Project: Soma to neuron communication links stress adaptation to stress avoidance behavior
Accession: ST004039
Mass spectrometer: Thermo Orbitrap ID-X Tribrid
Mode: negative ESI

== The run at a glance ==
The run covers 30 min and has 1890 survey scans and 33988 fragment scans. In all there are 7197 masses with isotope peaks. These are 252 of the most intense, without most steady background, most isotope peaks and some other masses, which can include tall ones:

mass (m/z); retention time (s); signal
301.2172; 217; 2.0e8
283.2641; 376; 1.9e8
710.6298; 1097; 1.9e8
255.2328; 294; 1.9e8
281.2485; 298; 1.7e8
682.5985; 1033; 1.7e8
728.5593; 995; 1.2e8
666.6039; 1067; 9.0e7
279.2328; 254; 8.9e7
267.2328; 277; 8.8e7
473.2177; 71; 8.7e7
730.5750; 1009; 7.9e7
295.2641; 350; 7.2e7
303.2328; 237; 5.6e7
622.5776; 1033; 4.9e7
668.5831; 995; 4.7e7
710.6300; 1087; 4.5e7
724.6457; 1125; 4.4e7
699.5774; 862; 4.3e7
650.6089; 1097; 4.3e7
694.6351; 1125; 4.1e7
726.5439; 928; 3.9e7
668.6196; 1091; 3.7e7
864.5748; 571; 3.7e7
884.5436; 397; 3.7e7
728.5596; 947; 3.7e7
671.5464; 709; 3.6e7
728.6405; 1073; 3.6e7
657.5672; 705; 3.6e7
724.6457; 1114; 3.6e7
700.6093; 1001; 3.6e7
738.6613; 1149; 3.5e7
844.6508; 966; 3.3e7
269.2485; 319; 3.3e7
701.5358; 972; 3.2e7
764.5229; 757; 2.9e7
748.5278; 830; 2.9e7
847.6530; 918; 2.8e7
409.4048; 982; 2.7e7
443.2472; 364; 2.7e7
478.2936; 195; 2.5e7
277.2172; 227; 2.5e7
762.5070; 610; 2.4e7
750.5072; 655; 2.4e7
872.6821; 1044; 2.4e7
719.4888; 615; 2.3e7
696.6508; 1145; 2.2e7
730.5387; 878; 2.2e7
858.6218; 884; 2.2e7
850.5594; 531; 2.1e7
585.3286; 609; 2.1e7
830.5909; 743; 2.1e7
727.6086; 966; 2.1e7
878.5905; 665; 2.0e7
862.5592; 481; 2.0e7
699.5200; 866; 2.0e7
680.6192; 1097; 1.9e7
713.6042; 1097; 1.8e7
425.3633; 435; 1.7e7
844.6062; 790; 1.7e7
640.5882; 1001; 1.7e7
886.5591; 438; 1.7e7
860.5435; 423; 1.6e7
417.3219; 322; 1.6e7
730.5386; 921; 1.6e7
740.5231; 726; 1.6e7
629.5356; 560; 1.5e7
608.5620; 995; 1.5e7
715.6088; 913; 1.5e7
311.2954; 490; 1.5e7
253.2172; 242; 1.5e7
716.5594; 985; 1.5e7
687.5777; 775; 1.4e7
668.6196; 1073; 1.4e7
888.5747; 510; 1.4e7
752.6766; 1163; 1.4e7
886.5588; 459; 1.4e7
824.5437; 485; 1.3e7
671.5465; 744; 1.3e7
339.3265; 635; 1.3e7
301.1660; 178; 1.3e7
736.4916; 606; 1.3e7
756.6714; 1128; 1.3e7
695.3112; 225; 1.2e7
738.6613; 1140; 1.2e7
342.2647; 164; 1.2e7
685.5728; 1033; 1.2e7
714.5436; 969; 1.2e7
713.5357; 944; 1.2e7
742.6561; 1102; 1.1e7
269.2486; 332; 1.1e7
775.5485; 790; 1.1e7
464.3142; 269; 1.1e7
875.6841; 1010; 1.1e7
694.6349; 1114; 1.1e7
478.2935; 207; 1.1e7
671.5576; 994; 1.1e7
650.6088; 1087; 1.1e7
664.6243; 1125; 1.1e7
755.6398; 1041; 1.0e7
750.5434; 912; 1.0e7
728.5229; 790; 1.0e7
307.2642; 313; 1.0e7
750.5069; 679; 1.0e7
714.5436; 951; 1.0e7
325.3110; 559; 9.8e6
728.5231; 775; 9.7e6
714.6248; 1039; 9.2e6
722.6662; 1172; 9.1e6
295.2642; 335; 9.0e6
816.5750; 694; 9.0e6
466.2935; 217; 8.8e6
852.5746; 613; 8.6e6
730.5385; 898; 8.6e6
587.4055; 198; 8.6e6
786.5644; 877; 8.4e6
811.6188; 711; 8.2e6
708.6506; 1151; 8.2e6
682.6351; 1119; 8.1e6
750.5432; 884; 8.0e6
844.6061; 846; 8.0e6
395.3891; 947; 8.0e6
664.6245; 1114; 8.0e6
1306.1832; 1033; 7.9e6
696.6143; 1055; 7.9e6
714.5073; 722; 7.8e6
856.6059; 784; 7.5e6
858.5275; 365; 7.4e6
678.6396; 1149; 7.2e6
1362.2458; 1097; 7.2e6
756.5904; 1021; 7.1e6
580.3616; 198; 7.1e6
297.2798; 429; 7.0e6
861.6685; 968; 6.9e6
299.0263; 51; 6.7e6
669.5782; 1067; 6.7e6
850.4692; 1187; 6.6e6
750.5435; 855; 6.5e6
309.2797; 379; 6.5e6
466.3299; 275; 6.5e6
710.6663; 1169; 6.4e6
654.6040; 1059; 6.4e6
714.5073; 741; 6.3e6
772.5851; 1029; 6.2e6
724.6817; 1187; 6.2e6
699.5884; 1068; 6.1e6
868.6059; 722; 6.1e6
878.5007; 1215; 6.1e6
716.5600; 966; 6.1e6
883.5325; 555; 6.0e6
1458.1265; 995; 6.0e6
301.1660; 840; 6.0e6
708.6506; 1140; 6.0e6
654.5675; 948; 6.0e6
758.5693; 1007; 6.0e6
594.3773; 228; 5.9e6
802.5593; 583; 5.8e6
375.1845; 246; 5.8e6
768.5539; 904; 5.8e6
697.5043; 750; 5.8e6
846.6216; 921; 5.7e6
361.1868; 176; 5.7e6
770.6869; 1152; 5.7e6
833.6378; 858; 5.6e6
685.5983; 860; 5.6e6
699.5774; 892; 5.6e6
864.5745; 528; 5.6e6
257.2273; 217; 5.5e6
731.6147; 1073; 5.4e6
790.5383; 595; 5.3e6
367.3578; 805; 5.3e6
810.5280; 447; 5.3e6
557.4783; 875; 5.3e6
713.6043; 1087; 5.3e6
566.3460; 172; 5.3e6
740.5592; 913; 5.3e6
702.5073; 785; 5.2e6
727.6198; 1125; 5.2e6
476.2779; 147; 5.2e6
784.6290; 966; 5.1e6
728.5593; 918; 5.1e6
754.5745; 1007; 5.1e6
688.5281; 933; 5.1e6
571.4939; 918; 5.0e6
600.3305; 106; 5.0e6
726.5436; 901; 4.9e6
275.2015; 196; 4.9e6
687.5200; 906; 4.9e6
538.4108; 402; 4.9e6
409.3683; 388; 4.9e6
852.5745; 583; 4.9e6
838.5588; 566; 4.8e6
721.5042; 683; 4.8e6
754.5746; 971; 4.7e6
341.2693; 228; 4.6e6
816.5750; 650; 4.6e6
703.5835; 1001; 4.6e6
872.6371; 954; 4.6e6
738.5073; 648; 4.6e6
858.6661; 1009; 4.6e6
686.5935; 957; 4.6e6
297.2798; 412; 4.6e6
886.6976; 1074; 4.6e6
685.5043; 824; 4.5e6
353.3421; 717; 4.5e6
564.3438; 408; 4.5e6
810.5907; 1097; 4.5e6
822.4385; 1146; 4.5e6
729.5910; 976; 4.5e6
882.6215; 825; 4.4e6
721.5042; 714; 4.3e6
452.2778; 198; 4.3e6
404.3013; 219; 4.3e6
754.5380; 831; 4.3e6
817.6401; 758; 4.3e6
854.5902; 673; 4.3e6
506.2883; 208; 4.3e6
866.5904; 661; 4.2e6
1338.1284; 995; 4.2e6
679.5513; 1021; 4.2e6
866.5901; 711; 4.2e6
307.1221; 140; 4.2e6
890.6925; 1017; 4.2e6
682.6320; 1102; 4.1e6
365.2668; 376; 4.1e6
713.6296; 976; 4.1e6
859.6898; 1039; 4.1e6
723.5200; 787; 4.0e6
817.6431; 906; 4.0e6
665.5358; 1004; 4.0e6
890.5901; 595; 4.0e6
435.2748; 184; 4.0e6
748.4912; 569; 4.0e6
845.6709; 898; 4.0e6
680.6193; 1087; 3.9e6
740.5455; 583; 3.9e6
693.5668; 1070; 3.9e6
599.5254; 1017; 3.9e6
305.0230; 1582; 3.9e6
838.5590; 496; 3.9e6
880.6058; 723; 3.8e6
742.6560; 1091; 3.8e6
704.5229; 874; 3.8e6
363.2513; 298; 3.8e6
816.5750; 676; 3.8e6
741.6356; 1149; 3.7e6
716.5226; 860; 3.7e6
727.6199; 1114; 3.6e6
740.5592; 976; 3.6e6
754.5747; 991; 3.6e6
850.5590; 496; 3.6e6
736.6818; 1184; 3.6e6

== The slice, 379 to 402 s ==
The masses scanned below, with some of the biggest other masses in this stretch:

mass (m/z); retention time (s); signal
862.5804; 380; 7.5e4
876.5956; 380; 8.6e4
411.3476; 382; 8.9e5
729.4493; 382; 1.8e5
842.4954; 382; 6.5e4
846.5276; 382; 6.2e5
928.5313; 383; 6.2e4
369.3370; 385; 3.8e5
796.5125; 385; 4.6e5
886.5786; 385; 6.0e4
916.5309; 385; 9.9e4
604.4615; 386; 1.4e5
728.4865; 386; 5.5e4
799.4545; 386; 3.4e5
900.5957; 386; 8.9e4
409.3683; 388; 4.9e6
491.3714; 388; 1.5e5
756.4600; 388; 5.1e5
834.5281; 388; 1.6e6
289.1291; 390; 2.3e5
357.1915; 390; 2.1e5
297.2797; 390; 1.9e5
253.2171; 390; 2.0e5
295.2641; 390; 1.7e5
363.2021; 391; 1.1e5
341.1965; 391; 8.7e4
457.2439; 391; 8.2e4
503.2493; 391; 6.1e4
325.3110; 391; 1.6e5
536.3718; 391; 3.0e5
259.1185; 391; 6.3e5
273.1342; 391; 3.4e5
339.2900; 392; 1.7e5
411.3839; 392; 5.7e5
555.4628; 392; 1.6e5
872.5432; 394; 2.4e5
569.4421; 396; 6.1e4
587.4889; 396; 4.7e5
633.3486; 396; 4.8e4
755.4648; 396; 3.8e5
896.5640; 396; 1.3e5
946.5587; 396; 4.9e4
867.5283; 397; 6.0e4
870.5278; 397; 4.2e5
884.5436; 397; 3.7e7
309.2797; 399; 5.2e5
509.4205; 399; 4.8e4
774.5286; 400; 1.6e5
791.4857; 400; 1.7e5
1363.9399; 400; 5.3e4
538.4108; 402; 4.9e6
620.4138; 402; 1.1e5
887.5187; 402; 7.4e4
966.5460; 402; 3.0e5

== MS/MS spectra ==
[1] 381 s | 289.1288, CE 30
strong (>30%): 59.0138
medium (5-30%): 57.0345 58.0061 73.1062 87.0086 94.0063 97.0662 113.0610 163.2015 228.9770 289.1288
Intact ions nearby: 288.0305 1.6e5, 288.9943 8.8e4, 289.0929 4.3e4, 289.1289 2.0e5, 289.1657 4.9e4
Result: Ion formula probably C13H21O7-. (p = 0.80) The spectrum may be mixed.
Annotated peaks: 57.0345 = C3H5O-; 59.0138 = C2H3O2-; 87.0086 = C3H3O3-; 97.0662 = C6H9O- (loss of C7H12O6); 113.0610 = C6H9O2- (loss of C7H12O5); 289.1288 = C13H21O7- precursor

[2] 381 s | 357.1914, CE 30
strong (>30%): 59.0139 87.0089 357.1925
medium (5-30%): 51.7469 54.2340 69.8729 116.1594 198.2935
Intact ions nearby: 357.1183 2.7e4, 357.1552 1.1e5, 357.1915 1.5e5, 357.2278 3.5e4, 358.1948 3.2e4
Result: The ion is C18H29O7-. (p = 0.99) The spectrum may be mixed.
Annotated peaks: 59.0139 = C2H3O2-; 87.0089 = C3H3O3-; 357.1925 = C18H29O7- precursor

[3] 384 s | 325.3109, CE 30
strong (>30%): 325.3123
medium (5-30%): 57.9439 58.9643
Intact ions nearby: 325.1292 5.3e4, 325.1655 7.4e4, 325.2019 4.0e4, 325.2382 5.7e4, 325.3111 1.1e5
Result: Ion formula probably C21H41O2-. This scan alone may not settle the call. The spectrum may be mixed.

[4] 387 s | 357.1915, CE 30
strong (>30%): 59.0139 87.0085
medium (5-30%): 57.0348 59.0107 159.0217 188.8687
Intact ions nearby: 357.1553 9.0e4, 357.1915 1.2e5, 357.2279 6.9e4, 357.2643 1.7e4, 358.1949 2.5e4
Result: Ion formula probably C18H29O7-. (p = 0.65) The spectrum may be mixed.
Annotated peaks: 57.0348 = C3H5O-; 59.0139 = C2H3O2-; 87.0085 = C3H3O3-

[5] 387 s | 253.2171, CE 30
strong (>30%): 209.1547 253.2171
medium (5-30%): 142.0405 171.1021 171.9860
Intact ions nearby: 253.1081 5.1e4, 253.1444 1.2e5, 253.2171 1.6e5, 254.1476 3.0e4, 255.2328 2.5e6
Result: Ion C16H29O2-, likely [M-H]- of C16H30O2; structure open. (p = 0.73) The spectrum may be mixed.
Annotated peaks: 209.1547 = C13H21O2- (loss of C3H8); 253.2171 = C16H29O2- precursor

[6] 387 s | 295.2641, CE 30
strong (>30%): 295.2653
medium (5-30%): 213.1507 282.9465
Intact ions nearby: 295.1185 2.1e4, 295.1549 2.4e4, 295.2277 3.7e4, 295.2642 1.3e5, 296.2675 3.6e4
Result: The ion is C19H35O2-. May be an in-source fragment.

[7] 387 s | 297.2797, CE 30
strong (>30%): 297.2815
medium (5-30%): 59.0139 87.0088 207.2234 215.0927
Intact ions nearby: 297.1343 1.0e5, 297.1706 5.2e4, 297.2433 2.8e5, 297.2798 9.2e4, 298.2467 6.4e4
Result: Ion formula probably C19H37O2-. This scan alone may not settle the call. The spectrum may be mixed.

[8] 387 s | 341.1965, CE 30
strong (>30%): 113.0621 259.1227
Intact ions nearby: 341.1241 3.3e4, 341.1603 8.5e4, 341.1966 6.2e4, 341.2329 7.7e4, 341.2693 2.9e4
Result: Ion formula probably C18H29O6-. This scan alone may not settle the call. The spectrum may be mixed.

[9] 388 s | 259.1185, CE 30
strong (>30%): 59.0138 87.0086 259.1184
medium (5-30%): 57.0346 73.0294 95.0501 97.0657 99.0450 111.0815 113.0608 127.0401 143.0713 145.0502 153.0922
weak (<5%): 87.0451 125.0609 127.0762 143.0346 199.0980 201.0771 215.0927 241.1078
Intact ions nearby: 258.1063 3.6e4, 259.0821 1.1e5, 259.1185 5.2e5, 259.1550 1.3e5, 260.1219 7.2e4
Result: The ion is C12H19O6-. (p = 1.00).
Annotated peaks: 57.0346 = C3H5O-; 59.0138 = C2H3O2-; 73.0294 = C3H5O2- (loss of C9H14O4); 87.0086 = C3H3O3- (loss of C9H16O3); 87.0451 = C4H7O2- (loss of C8H12O4); 95.0501 = C6H7O- (loss of C6H12O5); 97.0657 = C6H9O- (loss of C6H10O5); 99.0450 = C5H7O2- (loss of C7H12O4); 111.0815 = C7H11O- (loss of C5H8O5); 113.0608 = C6H9O2- (loss of C6H10O4); 125.0609 = C7H9O2- (loss of C5H10O4); 127.0401 = C6H7O3- (loss of C6H12O3); 127.0762 = C7H11O2- (loss of C5H8O4); 143.0713 = C7H11O3- (loss of C5H8O3); 145.0502 = C6H9O4- (loss of C6H10O2); 153.0922 = C9H13O2- (loss of C3H6O4); 199.0980 = C10H15O4- (loss of C2H4O2); 201.0771 = C9H13O5- (loss of C3H6O); 241.1078 = C12H17O5- (loss of H2O); 259.1184 = C12H19O6- precursor

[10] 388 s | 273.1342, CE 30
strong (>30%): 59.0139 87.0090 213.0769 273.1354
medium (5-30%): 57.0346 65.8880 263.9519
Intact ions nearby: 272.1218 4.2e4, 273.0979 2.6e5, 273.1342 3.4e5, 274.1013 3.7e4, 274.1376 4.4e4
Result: The ion is C13H21O6-. (p = 1.00).
Annotated peaks: 57.0346 = C3H5O-; 59.0139 = C2H3O2-; 87.0090 = C3H3O3- (loss of C10H18O3); 213.0769 = C10H13O5- (loss of C3H8O); 273.1354 = C13H21O6- precursor

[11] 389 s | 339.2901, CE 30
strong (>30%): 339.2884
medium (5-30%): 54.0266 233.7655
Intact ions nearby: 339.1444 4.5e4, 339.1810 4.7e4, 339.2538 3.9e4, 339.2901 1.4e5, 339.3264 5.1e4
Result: Ion formula probably C21H39O3-. This scan alone may not settle the call. The spectrum may be mixed.

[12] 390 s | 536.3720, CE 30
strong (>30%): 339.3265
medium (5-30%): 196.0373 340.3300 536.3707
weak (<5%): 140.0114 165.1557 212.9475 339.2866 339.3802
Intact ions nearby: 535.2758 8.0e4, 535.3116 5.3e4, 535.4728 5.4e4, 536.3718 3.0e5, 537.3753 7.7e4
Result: Lipid: LPE 22:0 (C27H56NO7P, [M-H]-).
Annotated peaks: 196.0373 = C5H11NO5P-; 339.3265 = C22H43O2- (loss of C5H12NO5P); 536.3707 = C27H55NO7P- precursor

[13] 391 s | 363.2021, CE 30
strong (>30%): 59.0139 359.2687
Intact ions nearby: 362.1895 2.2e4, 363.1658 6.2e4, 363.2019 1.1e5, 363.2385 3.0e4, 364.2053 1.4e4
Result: The ion is C17H31O8-. This scan alone may not settle the call. (p = 0.95).
Annotated peaks: 59.0139 = C2H3O2-

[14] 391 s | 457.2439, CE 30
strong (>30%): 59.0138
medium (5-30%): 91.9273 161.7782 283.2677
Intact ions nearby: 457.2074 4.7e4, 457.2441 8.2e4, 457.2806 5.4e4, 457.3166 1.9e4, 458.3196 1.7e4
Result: Ion formula probably C23H37O9-. This scan alone may not settle the call. (p = 0.80) The spectrum may be mixed.
Annotated peaks: 59.0138 = C2H3O2-

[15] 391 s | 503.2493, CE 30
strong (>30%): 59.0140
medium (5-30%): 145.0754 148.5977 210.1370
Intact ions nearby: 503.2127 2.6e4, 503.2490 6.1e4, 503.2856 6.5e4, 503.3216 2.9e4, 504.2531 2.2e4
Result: Ion formula probably C24H39O11-. Another ion of the same compound would help confirm this. (p = 0.80) The spectrum may be mixed.
Annotated peaks: 59.0140 = C2H3O2-

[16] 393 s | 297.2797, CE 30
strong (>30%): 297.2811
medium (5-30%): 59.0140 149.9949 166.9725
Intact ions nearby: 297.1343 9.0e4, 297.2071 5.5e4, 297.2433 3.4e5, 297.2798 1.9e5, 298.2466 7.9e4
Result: Ion formula probably C19H37O2-. The spectrum may be mixed.

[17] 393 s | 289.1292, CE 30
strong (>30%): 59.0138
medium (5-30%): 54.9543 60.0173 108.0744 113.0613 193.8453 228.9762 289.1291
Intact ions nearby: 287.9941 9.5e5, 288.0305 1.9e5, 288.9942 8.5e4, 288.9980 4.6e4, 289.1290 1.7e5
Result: Ion formula probably C13H21O7-. This scan alone may not settle the call. (p = 0.88) The spectrum may be mixed.
Annotated peaks: 59.0138 = C2H3O2-; 113.0613 = C6H9O2- (loss of C7H12O5); 289.1291 = C13H21O7- precursor

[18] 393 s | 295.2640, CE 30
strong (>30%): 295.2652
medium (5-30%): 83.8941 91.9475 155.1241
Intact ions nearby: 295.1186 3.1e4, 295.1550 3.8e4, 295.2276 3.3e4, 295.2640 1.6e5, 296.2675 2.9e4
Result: Ion formula probably C19H35O2-. Another ion of the same compound would help confirm this.

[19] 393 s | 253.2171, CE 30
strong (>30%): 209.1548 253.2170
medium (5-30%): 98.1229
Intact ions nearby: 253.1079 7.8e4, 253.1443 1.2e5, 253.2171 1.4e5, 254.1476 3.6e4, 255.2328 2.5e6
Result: Ion C16H29O2-, likely [M-H]- of C16H30O2; structure open. This scan alone may not settle the call. (p = 0.73) The spectrum may be mixed.
Annotated peaks: 209.1548 = C13H21O2- (loss of C3H8); 253.2170 = C16H29O2- precursor

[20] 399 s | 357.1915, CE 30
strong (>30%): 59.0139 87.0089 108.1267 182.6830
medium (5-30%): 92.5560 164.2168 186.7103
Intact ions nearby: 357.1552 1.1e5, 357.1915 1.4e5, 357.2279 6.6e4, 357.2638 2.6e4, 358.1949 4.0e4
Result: Ion formula probably C18H29O7-. Much of the strong signal is not assigned to this ion. The spectrum may be mixed.

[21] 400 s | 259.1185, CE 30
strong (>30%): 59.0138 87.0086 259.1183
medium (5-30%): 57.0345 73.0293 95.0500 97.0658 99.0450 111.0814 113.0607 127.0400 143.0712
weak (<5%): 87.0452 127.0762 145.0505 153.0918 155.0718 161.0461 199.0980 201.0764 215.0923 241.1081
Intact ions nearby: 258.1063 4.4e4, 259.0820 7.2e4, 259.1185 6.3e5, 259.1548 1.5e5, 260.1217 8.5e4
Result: The ion is C12H19O6-. (p = 1.00).
Annotated peaks: 57.0345 = C3H5O-; 59.0138 = C2H3O2-; 73.0293 = C3H5O2- (loss of C9H14O4); 87.0086 = C3H3O3- (loss of C9H16O3); 87.0452 = C4H7O2- (loss of C8H12O4); 95.0500 = C6H7O- (loss of C6H12O5); 97.0658 = C6H9O- (loss of C6H10O5); 99.0450 = C5H7O2- (loss of C7H12O4); 111.0814 = C7H11O- (loss of C5H8O5); 113.0607 = C6H9O2- (loss of C6H10O4); 127.0400 = C6H7O3- (loss of C6H12O3); 127.0762 = C7H11O2- (loss of C5H8O4); 143.0712 = C7H11O3- (loss of C5H8O3); 145.0505 = C6H9O4- (loss of C6H10O2); 153.0918 = C9H13O2- (loss of C3H6O4); 199.0980 = C10H15O4- (loss of C2H4O2); 201.0764 = C9H13O5- (loss of C3H6O); 215.0923 = C10H15O5- (loss of C2H4O); 241.1081 = C12H17O5- (loss of H2O); 259.1183 = C12H19O6- precursor

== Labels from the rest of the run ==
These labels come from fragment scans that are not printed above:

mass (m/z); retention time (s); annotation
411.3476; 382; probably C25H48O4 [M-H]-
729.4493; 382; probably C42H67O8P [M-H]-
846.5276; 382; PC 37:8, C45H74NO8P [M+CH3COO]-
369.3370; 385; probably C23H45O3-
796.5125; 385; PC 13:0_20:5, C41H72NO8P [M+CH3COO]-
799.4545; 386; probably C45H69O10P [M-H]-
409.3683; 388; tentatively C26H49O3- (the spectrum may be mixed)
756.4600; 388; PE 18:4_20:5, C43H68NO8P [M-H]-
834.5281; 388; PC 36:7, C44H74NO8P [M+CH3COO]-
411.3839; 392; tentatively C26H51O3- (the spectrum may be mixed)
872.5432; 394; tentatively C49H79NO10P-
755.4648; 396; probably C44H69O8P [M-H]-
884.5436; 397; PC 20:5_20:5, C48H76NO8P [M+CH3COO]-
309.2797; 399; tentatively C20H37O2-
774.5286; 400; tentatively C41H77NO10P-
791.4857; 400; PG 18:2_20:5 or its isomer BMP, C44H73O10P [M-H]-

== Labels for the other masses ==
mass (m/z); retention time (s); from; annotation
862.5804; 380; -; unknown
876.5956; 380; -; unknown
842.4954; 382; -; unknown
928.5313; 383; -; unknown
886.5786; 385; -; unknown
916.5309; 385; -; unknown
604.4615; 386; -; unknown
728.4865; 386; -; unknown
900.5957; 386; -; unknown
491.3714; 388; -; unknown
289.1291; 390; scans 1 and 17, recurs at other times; tentatively C13H21O7- (the spectrum may be mixed) (perhaps background, or a peak's tail)
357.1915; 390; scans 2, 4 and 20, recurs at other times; C18H29O7- (the spectrum may be mixed) (perhaps background, or a peak's tail)
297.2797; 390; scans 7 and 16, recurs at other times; tentatively C19H37O2- (the spectrum may be mixed) (perhaps background, or a peak's tail)
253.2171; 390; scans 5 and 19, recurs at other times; probably C16H30O2 [M-H]- (the spectrum may be mixed) (perhaps background, or a peak's tail)
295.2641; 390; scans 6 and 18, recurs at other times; probably C19H35O2- (perhaps background, or a peak's tail)
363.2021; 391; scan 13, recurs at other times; probably C17H31O8- (perhaps background, or a peak's tail)
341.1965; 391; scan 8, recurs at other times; tentatively C18H29O6- (the spectrum may be mixed) (perhaps background, or a peak's tail)
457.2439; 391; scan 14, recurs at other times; tentatively C23H37O9- (the spectrum may be mixed) (perhaps background, or a peak's tail)
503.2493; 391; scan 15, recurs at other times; tentatively C24H39O11- (the spectrum may be mixed) (perhaps background, or a peak's tail)
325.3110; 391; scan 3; tentatively C21H41O2- (the spectrum may be mixed)
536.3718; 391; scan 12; LPE 22:0, C27H56NO7P [M-H]-
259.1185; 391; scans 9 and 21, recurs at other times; C12H19O6- (perhaps background, or a peak's tail)
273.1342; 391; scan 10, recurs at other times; C13H21O6- (perhaps background, or a peak's tail)
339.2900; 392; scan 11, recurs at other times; tentatively C21H39O3- (the spectrum may be mixed) (perhaps background, or a peak's tail)
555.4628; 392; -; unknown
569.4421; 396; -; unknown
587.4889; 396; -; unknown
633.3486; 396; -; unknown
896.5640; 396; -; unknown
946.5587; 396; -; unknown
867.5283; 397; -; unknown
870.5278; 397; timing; probably [M+HCOO]- of the molecule that gives 884.5436 (PC 20:5_20:5)
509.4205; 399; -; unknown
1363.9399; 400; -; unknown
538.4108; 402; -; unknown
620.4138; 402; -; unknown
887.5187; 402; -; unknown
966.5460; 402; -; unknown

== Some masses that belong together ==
- At 397 s, 2 masses probably come from one molecule, PC 20:5_20:5 (C48H76NO8P): 884.5436 [M+CH3COO]- and 870.5278 [M+HCOO]-.